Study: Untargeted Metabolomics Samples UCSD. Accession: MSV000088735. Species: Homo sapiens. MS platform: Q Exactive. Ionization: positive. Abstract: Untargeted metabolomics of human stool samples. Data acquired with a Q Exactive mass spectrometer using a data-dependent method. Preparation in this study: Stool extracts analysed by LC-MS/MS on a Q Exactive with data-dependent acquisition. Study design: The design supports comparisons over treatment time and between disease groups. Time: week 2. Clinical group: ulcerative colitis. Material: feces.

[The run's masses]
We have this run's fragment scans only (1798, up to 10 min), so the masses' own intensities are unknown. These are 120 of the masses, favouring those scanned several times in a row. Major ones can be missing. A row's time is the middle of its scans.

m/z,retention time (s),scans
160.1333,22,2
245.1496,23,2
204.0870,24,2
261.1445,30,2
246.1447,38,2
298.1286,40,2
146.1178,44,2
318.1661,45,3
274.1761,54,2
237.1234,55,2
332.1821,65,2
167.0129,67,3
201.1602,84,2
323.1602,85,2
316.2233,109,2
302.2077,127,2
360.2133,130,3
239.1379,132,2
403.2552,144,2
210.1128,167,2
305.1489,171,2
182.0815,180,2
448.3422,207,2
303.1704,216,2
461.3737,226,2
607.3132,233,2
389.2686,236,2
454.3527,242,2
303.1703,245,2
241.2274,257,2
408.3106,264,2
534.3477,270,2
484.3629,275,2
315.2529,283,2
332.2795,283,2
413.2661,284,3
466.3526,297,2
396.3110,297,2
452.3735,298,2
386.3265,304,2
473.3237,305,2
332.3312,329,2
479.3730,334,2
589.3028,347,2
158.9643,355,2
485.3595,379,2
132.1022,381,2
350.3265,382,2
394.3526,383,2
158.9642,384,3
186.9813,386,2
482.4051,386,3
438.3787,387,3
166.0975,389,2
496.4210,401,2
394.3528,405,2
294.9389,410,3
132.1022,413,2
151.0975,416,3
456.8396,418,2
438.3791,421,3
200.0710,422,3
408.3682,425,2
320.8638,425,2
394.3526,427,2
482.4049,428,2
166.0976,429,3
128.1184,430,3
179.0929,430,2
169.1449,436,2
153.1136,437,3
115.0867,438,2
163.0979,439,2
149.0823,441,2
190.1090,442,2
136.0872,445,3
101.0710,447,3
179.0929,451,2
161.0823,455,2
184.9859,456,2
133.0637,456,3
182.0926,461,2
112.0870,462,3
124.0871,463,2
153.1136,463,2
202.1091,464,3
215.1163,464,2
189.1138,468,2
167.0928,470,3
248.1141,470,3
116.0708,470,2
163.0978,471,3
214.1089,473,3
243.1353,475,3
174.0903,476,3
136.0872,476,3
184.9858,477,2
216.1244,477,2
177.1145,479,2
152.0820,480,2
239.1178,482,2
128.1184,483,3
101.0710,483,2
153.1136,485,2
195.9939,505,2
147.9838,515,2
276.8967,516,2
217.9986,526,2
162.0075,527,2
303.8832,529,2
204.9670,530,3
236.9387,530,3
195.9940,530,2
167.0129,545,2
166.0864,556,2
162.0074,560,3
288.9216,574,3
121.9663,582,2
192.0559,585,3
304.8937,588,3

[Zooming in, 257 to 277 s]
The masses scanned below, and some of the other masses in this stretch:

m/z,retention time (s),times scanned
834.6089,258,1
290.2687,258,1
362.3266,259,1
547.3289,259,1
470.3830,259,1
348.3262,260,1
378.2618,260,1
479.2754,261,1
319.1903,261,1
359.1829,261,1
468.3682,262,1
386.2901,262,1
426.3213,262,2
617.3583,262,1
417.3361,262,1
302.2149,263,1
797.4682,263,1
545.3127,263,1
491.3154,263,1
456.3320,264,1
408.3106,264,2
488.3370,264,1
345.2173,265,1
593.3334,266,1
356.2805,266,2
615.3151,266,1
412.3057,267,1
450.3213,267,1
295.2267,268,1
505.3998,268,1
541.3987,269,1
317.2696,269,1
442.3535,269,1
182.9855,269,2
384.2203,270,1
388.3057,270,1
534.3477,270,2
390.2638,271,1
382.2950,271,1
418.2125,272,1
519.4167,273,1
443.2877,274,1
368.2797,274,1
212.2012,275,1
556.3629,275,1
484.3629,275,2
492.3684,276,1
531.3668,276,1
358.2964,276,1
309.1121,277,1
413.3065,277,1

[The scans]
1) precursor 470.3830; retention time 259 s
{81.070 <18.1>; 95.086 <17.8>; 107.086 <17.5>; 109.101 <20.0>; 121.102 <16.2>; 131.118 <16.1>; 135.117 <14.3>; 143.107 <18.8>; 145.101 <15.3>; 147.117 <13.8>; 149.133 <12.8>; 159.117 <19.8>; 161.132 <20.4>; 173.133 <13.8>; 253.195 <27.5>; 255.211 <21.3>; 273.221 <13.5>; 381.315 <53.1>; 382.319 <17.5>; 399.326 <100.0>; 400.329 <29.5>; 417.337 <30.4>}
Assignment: Likely formula C27H48O5 ([M+NH4]+, ion C27H52NO5+).
Peaks:
  81.070 C6H9+
  95.086 C7H11+
  107.086 C8H11+
  109.101 C8H13+
  121.102 C9H13+
  135.117 C10H15+
  143.107 C8H15O2+
  145.101 C11H13+
  147.117 C11H15+
  149.133 C11H17+
  159.117 C12H15+
  161.132 C12H17+
  173.133 C13H17+
  253.195 C19H25+
  255.211 C19H27+
  381.315 C27H41O+
  399.326 C27H43O2+
  417.337 C27H45O3+ (loss of 2 H2O + NH3)
Chance of each structure for C27H48O5 [M+NH4]+:
  5beta-Bufol, CC(CCCC(C)(O)CO)C1CCC2C3C(O)CC4CC(O)CCC4(C)C3CC(O)C12C 14%
  5b-Cholestane-3a,7a,12a,24,25-pentol, CC(CCC(O)C(C)(C)O)C1CCC2C3C(O)CC4CC(O)CCC4(C)C3CC(O)C12C 8%
  5b-Cholestane-3a,7a,12a,23R,25-pentol, CC(CC(O)CC(C)(C)O)C1CCC2C3C(O)CC4CC(O)CCC4(C)C3CC(O)C12C 5%
  5beta-cholestane-3alpha,7alpha,12alpha,24,26-pentol, CC(CO)C(O)CCC(C)C1CCC2C3C(O)CC4CC(O)CCC4(C)C3CC(O)C12C 4%
  other 69%

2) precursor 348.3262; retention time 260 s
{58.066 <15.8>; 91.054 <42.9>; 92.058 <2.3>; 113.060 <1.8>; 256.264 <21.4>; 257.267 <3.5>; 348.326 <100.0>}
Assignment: The ion is C23H42NO+.
Peaks:
  58.066 C3H8N+
  91.054 C7H7+
  256.264 C16H34NO+ (loss of C7H8)
  348.326 precursor

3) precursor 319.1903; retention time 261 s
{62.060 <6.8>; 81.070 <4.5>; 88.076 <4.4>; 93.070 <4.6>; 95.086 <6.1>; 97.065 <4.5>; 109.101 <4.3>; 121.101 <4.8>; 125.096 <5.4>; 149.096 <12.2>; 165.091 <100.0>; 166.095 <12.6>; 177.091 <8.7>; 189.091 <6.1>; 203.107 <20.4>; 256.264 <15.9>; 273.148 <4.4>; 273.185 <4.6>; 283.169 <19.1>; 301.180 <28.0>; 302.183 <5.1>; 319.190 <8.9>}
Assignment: The ion is C19H27O4+.
Peaks:
  81.070 C6H9+
  93.070 C7H9+
  95.086 C7H11+
  97.065 C6H9O+
  109.101 C8H13+
  121.101 C9H13+
  125.096 C8H13O+
  149.096 C10H13O+
  165.091 C10H13O2+
  177.091 C11H13O2+
  189.091 C12H13O2+
  203.107 C13H15O2+
  273.148 C17H21O3+ (loss of C2H6O)
  273.185 C18H25O2+ (loss of CH2O2)
  283.169 C19H23O2+ (loss of 2 H2O)
  301.180 C19H25O3+ (loss of H2O)
  319.190 precursor

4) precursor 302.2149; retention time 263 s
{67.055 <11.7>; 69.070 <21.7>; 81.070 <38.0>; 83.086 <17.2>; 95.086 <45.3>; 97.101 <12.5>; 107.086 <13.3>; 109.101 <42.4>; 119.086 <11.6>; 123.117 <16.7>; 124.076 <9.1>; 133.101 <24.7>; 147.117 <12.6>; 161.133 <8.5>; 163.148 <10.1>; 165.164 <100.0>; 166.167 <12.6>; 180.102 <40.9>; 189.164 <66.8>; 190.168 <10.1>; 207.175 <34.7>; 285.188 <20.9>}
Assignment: Ion formula probably C16H32NO2S+.
Peaks:
  67.055 C5H7+
  69.070 C5H9+
  81.070 C6H9+
  83.086 C6H11+
  95.086 C7H11+
  97.101 C7H13+
  107.086 C8H11+
  109.101 C8H13+
  119.086 C9H11+
  123.117 C9H15+
  124.076 C7H10NO+
  133.101 C10H13+
  147.117 C11H15+
  161.133 C12H17+
  163.148 C12H19+
  165.164 C12H21+
  189.164 C14H21+
  207.175 C14H23O+
  285.188 C16H29O2S+ (loss of NH3)

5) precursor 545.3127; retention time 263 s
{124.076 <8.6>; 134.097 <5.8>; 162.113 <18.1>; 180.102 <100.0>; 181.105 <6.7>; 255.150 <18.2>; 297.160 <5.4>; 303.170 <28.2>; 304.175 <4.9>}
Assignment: Likely formula C32H40N4O4 ([M+H]+, ion C32H41N4O4+).
Peaks:
  124.076 C7H10NO+
  134.097 C9H12N+
  162.113 C7H16NO3+
  180.102 C10H14NO2+
  255.150 C16H19N2O+
  297.160 C18H21N2O2+
  303.170 C17H23N2O3+

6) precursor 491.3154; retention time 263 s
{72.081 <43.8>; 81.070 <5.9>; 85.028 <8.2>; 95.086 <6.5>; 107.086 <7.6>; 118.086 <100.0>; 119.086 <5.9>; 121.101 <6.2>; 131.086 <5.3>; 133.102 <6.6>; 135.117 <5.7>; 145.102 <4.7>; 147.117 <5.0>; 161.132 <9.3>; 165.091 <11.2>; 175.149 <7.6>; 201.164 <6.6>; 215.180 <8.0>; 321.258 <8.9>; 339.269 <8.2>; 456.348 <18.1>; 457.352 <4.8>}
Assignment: Small ions: 161.132 C12H17+, 135.117 C10H15+, 133.102 C10H13+, 131.086 C10H11+, 121.101 C9H13+, 119.086 C9H11+, 118.086 C5H12NO2+, 107.086 C8H11+, 95.086 C7H11+, 85.028 C4H5O2+, 81.070 C6H9+, 72.081 C4H10N+. No confident formula. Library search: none.

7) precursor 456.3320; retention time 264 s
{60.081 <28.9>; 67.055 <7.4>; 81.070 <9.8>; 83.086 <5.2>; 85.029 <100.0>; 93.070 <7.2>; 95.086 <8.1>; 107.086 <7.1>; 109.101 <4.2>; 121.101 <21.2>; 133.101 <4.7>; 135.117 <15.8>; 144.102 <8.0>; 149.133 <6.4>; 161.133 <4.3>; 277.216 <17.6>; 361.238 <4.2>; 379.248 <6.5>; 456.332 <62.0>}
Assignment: acylcarnitine; CAR 18:2;O2; C25H45NO6; [M+H]+.
Peaks:
  60.081 C3H10N+
  67.055 C5H7+
  81.070 C6H9+
  83.086 C6H11+
  85.029 C4H5O2+
  93.070 C7H9+
  95.086 C7H11+
  107.086 C8H11+
  109.101 C8H13+
  121.101 C9H13+
  133.101 C10H13+
  135.117 C10H15+
  144.102 C7H14NO2+
  149.133 C11H17+
  161.133 C12H17+
  277.216 C18H29O2+
  361.238 C22H33O4+
  379.248 C22H35O5+
  456.332 precursor

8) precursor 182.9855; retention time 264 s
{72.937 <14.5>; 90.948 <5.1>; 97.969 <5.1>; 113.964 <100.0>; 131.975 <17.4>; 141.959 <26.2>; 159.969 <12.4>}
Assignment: Reads as inorganic or metal-containing ion.

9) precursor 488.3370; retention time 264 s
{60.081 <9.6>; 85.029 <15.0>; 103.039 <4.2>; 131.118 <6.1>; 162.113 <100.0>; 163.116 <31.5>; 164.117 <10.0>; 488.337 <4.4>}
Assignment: Tentatively the lipid CAR 22:6;O (C29H45NO5, [M+H]+).
Peaks:
  60.081 C3H10N+
  85.029 C4H5O2+
  103.039 C4H7O3+
  162.113 C7H16NO3+
  488.337 precursor

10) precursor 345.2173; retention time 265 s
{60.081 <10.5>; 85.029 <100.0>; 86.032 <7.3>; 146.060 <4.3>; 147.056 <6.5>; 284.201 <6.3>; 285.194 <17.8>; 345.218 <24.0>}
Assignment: Likely formula C20H28N2O3 ([M+H]+, ion C20H29N2O3+). This scan alone may not settle the call.
Peaks:
  60.081 C3H10N+
  85.029 C4H5O2+
  146.060 C9H8NO+
  147.056 C8H7N2O+
  284.201 C19H26NO+ (loss of CH3NO2)
  345.218 precursor

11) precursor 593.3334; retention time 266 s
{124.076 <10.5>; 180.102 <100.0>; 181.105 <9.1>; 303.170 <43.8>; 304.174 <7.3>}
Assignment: [M+H]+ of C33H44N4O6; best candidate, uncertain: Urobilinogen, CCC1=C(C)C(Cc2[nH]c(Cc3[nH]c(CC4NC(=O)C(C)=C4CC)c(C)c3CCC(=O)O)c(CCC(=O)O)c2C)NC1=O.
Peaks:
  124.076 C7H10NO+
  180.102 C10H14NO2+
  303.170 C17H23N2O3+
Chance of each structure for C33H44N4O6 [M+H]+:
  Urobilinogen, CCC1=C(C)C(Cc2[nH]c(Cc3[nH]c(CC4NC(=O)C(C)=C4CC)c(C)c3CCC(=O)O)c(CCC(=O)O)c2C)NC1=O 65%
  CCC1=C(C)C(Cc2[nH]c(Cc3[nH]c(CC4NC(=O)C(CC)=C4C)c(C)c3CCC(=O)O)c(CCC(=O)O)c2C)NC1=O 6%
  other 29%

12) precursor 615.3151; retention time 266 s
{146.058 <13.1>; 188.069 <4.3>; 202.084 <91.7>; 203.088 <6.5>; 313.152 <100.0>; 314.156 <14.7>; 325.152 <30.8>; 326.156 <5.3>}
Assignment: Appears at about the same time as scan 11, and together they fit one molecule, C33H44N4O6, as [M+H]+ there and [M+Na]+ here. [M+Na]+ of C33H44N4O6, probably Urobilinogen, CCC1=C(C)C(Cc2[nH]c(Cc3[nH]c(CC4NC(=O)C(C)=C4CC)c(C)c3CCC(=O)O)c(CCC(=O)O)c2C)NC1=O.
Peaks:
  146.058 C7H9NNaO+
  188.069 C9H11NNaO2+
  202.084 C10H13NNaO2+
  313.152 C16H22N2NaO3+
Chance of each structure for C33H44N4O6 [M+Na]+:
  Urobilinogen, CCC1=C(C)C(Cc2[nH]c(Cc3[nH]c(CC4NC(=O)C(C)=C4CC)c(C)c3CCC(=O)O)c(CCC(=O)O)c2C)NC1=O 73%
  CCC1=C(C)C(Cc2[nH]c(Cc3[nH]c(CC4NC(=O)C(CC)=C4C)c(C)c3CCC(=O)O)c(CCC(=O)O)c2C)NC1=O 8%
  other 19%

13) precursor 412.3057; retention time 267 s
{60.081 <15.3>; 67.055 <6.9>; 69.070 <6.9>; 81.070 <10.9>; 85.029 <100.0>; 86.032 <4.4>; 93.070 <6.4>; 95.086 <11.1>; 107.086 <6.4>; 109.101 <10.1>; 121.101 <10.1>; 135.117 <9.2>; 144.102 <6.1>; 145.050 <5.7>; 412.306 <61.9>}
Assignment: acylcarnitine; CAR 16:2;O; C23H41NO5; [M+H]+.
Peaks:
  60.081 C3H10N+
  67.055 C5H7+
  69.070 C5H9+
  81.070 C6H9+
  85.029 C4H5O2+
  93.070 C7H9+
  95.086 C7H11+
  107.086 C8H11+
  109.101 C8H13+
  121.101 C9H13+
  135.117 C10H15+
  144.102 C7H14NO2+
  145.050 C6H9O4+
  412.306 precursor

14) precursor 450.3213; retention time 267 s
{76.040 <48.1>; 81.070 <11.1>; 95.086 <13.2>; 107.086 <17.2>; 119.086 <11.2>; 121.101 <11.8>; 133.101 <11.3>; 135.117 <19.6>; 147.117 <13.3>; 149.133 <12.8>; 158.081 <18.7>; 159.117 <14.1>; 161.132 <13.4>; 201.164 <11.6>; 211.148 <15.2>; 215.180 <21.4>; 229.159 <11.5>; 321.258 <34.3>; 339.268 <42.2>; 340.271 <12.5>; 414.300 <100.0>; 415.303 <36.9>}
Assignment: Neutral formula C26H43NO5 ([M+H]+); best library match Glycoursodeoxycholic acid, SMILES CC(CCC(=O)NCC(=O)O)C1CCC2C3C(O)CC4CC(O)CCC4(C)C3CCC12C. The isomer glycodeoxycholic acid (CC(CCC(=O)NCC(=O)O)C1CCC2C3CCC4CC(O)CCC4(C)C3CC(O)C12C) fits about as well.
Peaks:
  76.040 C2H6NO2+
  81.070 C6H9+
  95.086 C7H11+
  107.086 C8H11+
  119.086 C9H11+
  121.101 C9H13+
  133.101 C10H13+
  135.117 C10H15+
  147.117 C11H15+
  149.133 C11H17+
  158.081 C7H12NO3+
  159.117 C12H15+
  161.132 C12H17+
  201.164 C15H21+
  211.148 C16H19+
  215.180 C16H23+
  229.159 C16H21O+
  321.258 C24H33+
  339.268 C24H35O+
  414.300 C26H40NO3+ (loss of 2 H2O)

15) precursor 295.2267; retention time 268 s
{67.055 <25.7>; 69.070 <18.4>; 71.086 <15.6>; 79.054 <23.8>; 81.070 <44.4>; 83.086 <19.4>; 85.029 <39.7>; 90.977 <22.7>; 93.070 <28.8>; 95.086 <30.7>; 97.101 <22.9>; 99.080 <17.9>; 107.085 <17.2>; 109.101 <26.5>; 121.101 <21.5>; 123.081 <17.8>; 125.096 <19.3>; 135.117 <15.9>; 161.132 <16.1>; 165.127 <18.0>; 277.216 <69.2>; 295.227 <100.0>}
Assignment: Likely formula C18H30O3 ([M+H]+, ion C18H31O3+).
Peaks:
  67.055 C5H7+
  69.070 C5H9+
  71.086 C5H11+
  79.054 C6H7+
  81.070 C6H9+
  83.086 C6H11+
  85.029 C4H5O2+
  93.070 C7H9+
  95.086 C7H11+
  97.101 C7H13+
  99.080 C6H11O+
  107.085 C8H11+
  109.101 C8H13+
  121.101 C9H13+
  123.081 C8H11O+
  125.096 C8H13O+
  135.117 C10H15+
  161.132 C12H17+
  165.127 C11H17O+
  277.216 C18H29O2+ (loss of H2O)
  295.227 precursor

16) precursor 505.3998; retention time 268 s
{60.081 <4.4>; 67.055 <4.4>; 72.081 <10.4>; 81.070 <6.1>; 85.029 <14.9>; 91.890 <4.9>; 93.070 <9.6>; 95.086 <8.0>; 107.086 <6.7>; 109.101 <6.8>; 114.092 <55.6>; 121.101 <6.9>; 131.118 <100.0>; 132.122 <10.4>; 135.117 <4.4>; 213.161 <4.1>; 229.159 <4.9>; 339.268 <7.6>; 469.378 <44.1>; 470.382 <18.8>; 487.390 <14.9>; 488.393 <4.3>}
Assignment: Likely formula C30H52N2O4 ([M+H]+, ion C30H53N2O4+).
Peaks:
  60.081 C3H10N+
  67.055 C5H7+
  72.081 C4H10N+
  81.070 C6H9+
  85.029 C4H5O2+
  93.070 C7H9+
  95.086 C7H11+
  107.086 C8H11+
  109.101 C8H13+
  114.092 C6H12NO+
  121.101 C9H13+
  131.118 C6H15N2O+
  135.117 C10H15+
  213.161 C11H21N2O2+
  229.159 C16H21O+
  469.378 C30H49N2O2+ (loss of 2 H2O)
  487.390 C30H51N2O3+ (loss of H2O)
Chance of each structure for C30H52N2O4 [M+H]+:
  CC(=O)NCCCCNC(=O)CCC(C)C1CCC2C3CCC4CC(O)CCC4(C)C3CC(O)C12C (in silico) 17%
  CC(=O)NCCCCNC(=O)CCC(C)C1CCC2C3CC(O)C4CC(O)CCC4(C)C3CCC12C (in silico) 3%
  other 80%

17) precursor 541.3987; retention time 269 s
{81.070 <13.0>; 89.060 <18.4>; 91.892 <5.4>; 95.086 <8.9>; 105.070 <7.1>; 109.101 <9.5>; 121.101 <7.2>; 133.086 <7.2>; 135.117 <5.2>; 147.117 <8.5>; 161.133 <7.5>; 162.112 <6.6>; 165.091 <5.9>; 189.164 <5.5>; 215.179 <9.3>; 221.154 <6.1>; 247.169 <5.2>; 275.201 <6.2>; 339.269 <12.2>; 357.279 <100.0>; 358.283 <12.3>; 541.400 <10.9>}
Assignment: Likely formula C31H54N2O4 ([M+Na]+, ion C31H54N2NaO4+). This ion alone may not settle the call.
Peaks:
  81.070 C6H9+
  95.086 C7H11+
  105.070 C8H9+
  109.101 C8H13+
  121.101 C9H13+
  135.117 C10H15+
  147.117 C11H15+
  161.133 C12H17+
  162.112 C7H16NO3+
  165.091 C10H13O2+
  189.164 C14H21+
  215.179 C16H23+
  221.154 C14H21O2+
  247.169 C16H23O2+
  275.201 C18H27O2+
  339.269 C24H35O+
  357.279 C24H37O2+
  541.400 precursor

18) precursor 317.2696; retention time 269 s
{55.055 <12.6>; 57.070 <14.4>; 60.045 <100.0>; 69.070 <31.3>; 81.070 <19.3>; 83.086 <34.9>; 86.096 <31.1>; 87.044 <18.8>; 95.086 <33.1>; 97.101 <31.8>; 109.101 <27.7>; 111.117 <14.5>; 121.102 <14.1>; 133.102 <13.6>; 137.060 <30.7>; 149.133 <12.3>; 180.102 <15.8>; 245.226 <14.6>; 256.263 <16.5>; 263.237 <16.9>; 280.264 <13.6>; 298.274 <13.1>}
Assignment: Precursor loses 3 H2O to 263.237. Small ions: 111.117 C8H15+, 109.101 C8H13+, 97.101 C7H13+, 95.086 C7H11+, 87.044 C4H7O2+, 86.096 C5H12N+, 83.086 C6H11+, 81.070 C6H9+, 69.070 C5H9+, 60.045 C2H6NO+, 57.070 C4H9+, 55.055 C4H7+. No confident formula. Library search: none.

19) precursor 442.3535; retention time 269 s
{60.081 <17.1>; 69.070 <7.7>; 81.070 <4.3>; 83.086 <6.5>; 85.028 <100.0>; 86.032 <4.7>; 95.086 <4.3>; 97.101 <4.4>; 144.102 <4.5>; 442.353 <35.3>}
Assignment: acylcarnitine; CAR 18:1;O; C25H47NO5; [M+H]+. Only the carbons, unsaturation and extra oxygens of the chain are known.
Peaks:
  60.081 C3H10N+
  69.070 C5H9+
  81.070 C6H9+
  83.086 C6H11+
  85.028 C4H5O2+
  95.086 C7H11+
  97.101 C7H13+
  144.102 C7H14NO2+
  442.353 precursor

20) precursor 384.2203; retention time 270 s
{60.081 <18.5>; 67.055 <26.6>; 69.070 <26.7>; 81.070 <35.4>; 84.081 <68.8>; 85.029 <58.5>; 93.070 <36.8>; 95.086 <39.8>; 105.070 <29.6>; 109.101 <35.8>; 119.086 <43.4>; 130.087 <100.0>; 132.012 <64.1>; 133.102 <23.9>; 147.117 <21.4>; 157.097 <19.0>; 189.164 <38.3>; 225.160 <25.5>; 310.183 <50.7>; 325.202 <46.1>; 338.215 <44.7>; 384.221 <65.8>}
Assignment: Ion formula probably C20H34NO4S+.
Peaks:
  60.081 C3H10N+
  67.055 C5H7+
  69.070 C5H9+
  81.070 C6H9+
  84.081 C5H10N+
  85.029 C4H5O2+
  93.070 C7H9+
  95.086 C7H11+
  105.070 C8H9+
  109.101 C8H13+
  119.086 C9H11+
  130.087 C6H12NO2+
  132.012 C4H6NO2S+
  133.102 C10H13+
  147.117 C11H15+
  189.164 C14H21+
  310.183 C17H28NO2S+ (loss of C3H6O2)
  338.215 C19H32NO2S+ (loss of CH2O2)
  384.221 precursor

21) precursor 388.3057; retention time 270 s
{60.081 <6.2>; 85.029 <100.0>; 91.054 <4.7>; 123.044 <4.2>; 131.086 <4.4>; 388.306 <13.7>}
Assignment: Fragments are those of a acylcarnitine. Mass fits CAR 14:0;O, C21H41NO5, as [M+H]+.
Peaks:
  60.081 C3H10N+
  85.029 C4H5O2+
  91.054 C7H7+
  123.044 C7H7O2+
  131.086 C10H11+
  388.306 precursor

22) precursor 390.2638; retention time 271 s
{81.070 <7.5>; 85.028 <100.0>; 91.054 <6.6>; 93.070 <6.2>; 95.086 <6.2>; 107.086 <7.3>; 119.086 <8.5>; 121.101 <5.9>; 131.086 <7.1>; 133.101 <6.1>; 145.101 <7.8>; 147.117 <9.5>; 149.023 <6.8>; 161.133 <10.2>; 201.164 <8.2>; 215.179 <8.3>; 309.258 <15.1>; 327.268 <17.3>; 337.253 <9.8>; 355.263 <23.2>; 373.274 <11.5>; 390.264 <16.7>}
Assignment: Ion formula probably C23H36NO4+. This scan alone may not settle the call.
Peaks:
  81.070 C6H9+
  85.028 C4H5O2+
  91.054 C7H7+
  93.070 C7H9+
  95.086 C7H11+
  107.086 C8H11+
  119.086 C9H11+
  121.101 C9H13+
  131.086 C10H11+
  133.101 C10H13+
  145.101 C11H13+
  147.117 C11H15+
  149.023 C8H5O3+
  161.133 C12H17+
  201.164 C15H21+
  215.179 C16H23+
  390.264 precursor

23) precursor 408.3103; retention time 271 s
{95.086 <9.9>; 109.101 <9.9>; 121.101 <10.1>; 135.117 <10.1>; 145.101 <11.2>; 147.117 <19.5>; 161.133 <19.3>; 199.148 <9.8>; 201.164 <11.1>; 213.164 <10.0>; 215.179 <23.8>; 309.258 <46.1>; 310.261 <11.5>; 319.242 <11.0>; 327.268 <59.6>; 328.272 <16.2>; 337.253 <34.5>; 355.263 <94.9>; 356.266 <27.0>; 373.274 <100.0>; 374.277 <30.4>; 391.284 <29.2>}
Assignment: Tentative: 12-Ketolithocholic acid (C24H38O4, [M+NH4]+), CC(CCC(=O)O)C1CCC2C3CCC4CC(O)CCC4(C)C3CC(=O)C12C, or a close isomer.
Peaks:
  95.086 C7H11+
  109.101 C8H13+
  121.101 C9H13+
  135.117 C10H15+
  145.101 C11H13+
  147.117 C11H15+
  161.133 C12H17+
  199.148 C15H19+
  201.164 C15H21+
  213.164 C16H21+
  215.179 C16H23+
  309.258 C23H33+
  337.253 C24H33O+
  355.263 C24H35O2+ (loss of 2 H2O + NH3)
  373.274 C24H37O3+ (loss of H2O + NH3)
  391.284 C24H39O4+ (loss of NH3)

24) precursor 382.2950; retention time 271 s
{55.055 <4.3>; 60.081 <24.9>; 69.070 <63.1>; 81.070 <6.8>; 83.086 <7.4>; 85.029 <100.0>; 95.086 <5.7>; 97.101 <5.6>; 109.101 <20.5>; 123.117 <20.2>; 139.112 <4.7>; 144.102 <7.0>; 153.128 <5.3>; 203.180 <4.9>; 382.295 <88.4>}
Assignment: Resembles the [M+H]+ spectrum of CAR 18:2 (m/z 424.3421); the precursor differs by -C3H6. (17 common, 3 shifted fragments) Likely C22H39NO4, observed as [M+H]+. Likely change: C3H6 fewer (shorter chain). Treat the relationship as a lead only.
Peaks:
  55.055 C4H7+
  60.081 C3H10N+
  69.070 C5H9+
  81.070 C6H9+
  83.086 C6H11+
  85.029 C4H5O2+
  95.086 C7H11+
  97.101 C7H13+
  109.101 C8H13+
  123.117 C9H15+
  144.102 C7H14NO2+
  203.180 C15H23+
  382.295 precursor

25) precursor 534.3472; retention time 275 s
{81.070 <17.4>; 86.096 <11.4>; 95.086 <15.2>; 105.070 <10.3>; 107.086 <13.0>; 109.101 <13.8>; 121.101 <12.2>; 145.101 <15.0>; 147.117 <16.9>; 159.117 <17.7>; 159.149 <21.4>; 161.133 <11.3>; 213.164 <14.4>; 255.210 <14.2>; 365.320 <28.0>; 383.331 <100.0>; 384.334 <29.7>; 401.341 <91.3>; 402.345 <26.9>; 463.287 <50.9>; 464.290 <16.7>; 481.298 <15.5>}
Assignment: Likely formula C27H48O7S ([M+NH4]+, ion C27H52NO7S+).

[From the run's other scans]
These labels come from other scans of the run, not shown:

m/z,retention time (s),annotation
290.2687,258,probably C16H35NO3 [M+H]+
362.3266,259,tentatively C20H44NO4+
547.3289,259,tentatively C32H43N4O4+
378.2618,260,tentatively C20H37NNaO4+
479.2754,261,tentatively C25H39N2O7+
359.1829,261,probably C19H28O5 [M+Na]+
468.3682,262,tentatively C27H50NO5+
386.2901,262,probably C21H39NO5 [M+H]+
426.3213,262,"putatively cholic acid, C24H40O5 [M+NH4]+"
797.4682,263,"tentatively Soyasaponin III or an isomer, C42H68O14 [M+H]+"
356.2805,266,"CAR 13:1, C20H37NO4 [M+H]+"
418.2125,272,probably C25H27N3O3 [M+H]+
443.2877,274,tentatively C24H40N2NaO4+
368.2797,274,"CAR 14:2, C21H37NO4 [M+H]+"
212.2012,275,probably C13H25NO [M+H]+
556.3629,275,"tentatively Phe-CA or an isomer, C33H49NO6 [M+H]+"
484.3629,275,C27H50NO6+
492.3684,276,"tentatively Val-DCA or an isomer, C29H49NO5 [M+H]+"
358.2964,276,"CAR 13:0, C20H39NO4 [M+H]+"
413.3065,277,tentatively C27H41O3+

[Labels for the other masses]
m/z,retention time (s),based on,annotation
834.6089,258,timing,probably [2M+NH4]+ of the molecule that gives 426.3213 (putatively cholic acid)
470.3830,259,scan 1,probably C27H48O5 [M+NH4]+
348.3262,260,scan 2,C23H42NO+
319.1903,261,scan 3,C19H27O4+
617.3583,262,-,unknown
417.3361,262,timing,probably [M+H-2H2O]+ of the molecule that gives 470.3830 (C27H48O5)
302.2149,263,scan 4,tentatively C16H32NO2S+
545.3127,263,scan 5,probably C32H40N4O4 [M+H]+
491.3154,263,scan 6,unknown
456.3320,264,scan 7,"CAR 18:2;O2, C25H45NO6 [M+H]+"
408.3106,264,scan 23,"tentatively 12-Ketolithocholic acid or an isomer, C24H38O4 [M+NH4]+"
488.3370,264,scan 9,"tentatively CAR 22:6;O, C29H45NO5 [M+H]+"
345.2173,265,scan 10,probably C20H28N2O3 [M+H]+
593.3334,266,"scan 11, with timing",probably [M+H]+ of the molecule that gives 615.3151 (likely Urobilinogen)
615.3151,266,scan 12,"likely Urobilinogen, C33H44N4O6 [M+Na]+"
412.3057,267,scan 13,"CAR 16:2;O, C23H41NO5 [M+H]+"
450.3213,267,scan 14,"putatively Glycoursodeoxycholic acid or an isomer, C26H43NO5 [M+H]+"
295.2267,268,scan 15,probably C18H30O3 [M+H]+
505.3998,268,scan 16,probably C30H52N2O4 [M+H]+
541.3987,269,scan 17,probably C31H54N2O4 [M+Na]+
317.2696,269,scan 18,unknown
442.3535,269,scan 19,"CAR 18:1;O, C25H47NO5 [M+H]+"
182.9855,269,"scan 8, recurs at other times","probably an inorganic or metal-containing ion (perhaps background, or a peak's tail)"
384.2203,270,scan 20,tentatively C20H34NO4S+
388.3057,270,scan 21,"CAR 14:0;O, C21H41NO5 [M+H]+"
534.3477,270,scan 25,probably C27H48O7S [M+NH4]+
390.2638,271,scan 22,tentatively C23H36NO4+
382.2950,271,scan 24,probably C22H39NO4 [M+H]+
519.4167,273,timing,probably [M+H]+ of the molecule that gives 541.3987 (C31H54N2O4)
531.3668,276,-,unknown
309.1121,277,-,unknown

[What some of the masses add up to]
- At 259 s, 2 masses probably come from one molecule, C27H48O5: 470.3830 [M+NH4]+ and 417.3361 [M+H-2H2O]+.
- At 262 s, 2 masses probably come from one molecule, putatively cholic acid (C24H40O5): 426.3213 [M+NH4]+ and 834.6089 [2M+NH4]+.
- At 266 s, 2 masses probably come from one molecule, likely Urobilinogen (C33H44N4O6): 615.3151 [M+Na]+ and 593.3334 [M+H]+.
- At 269 s, 2 masses probably come from one molecule, C31H54N2O4: 541.3987 [M+Na]+ and 519.4167 [M+H]+.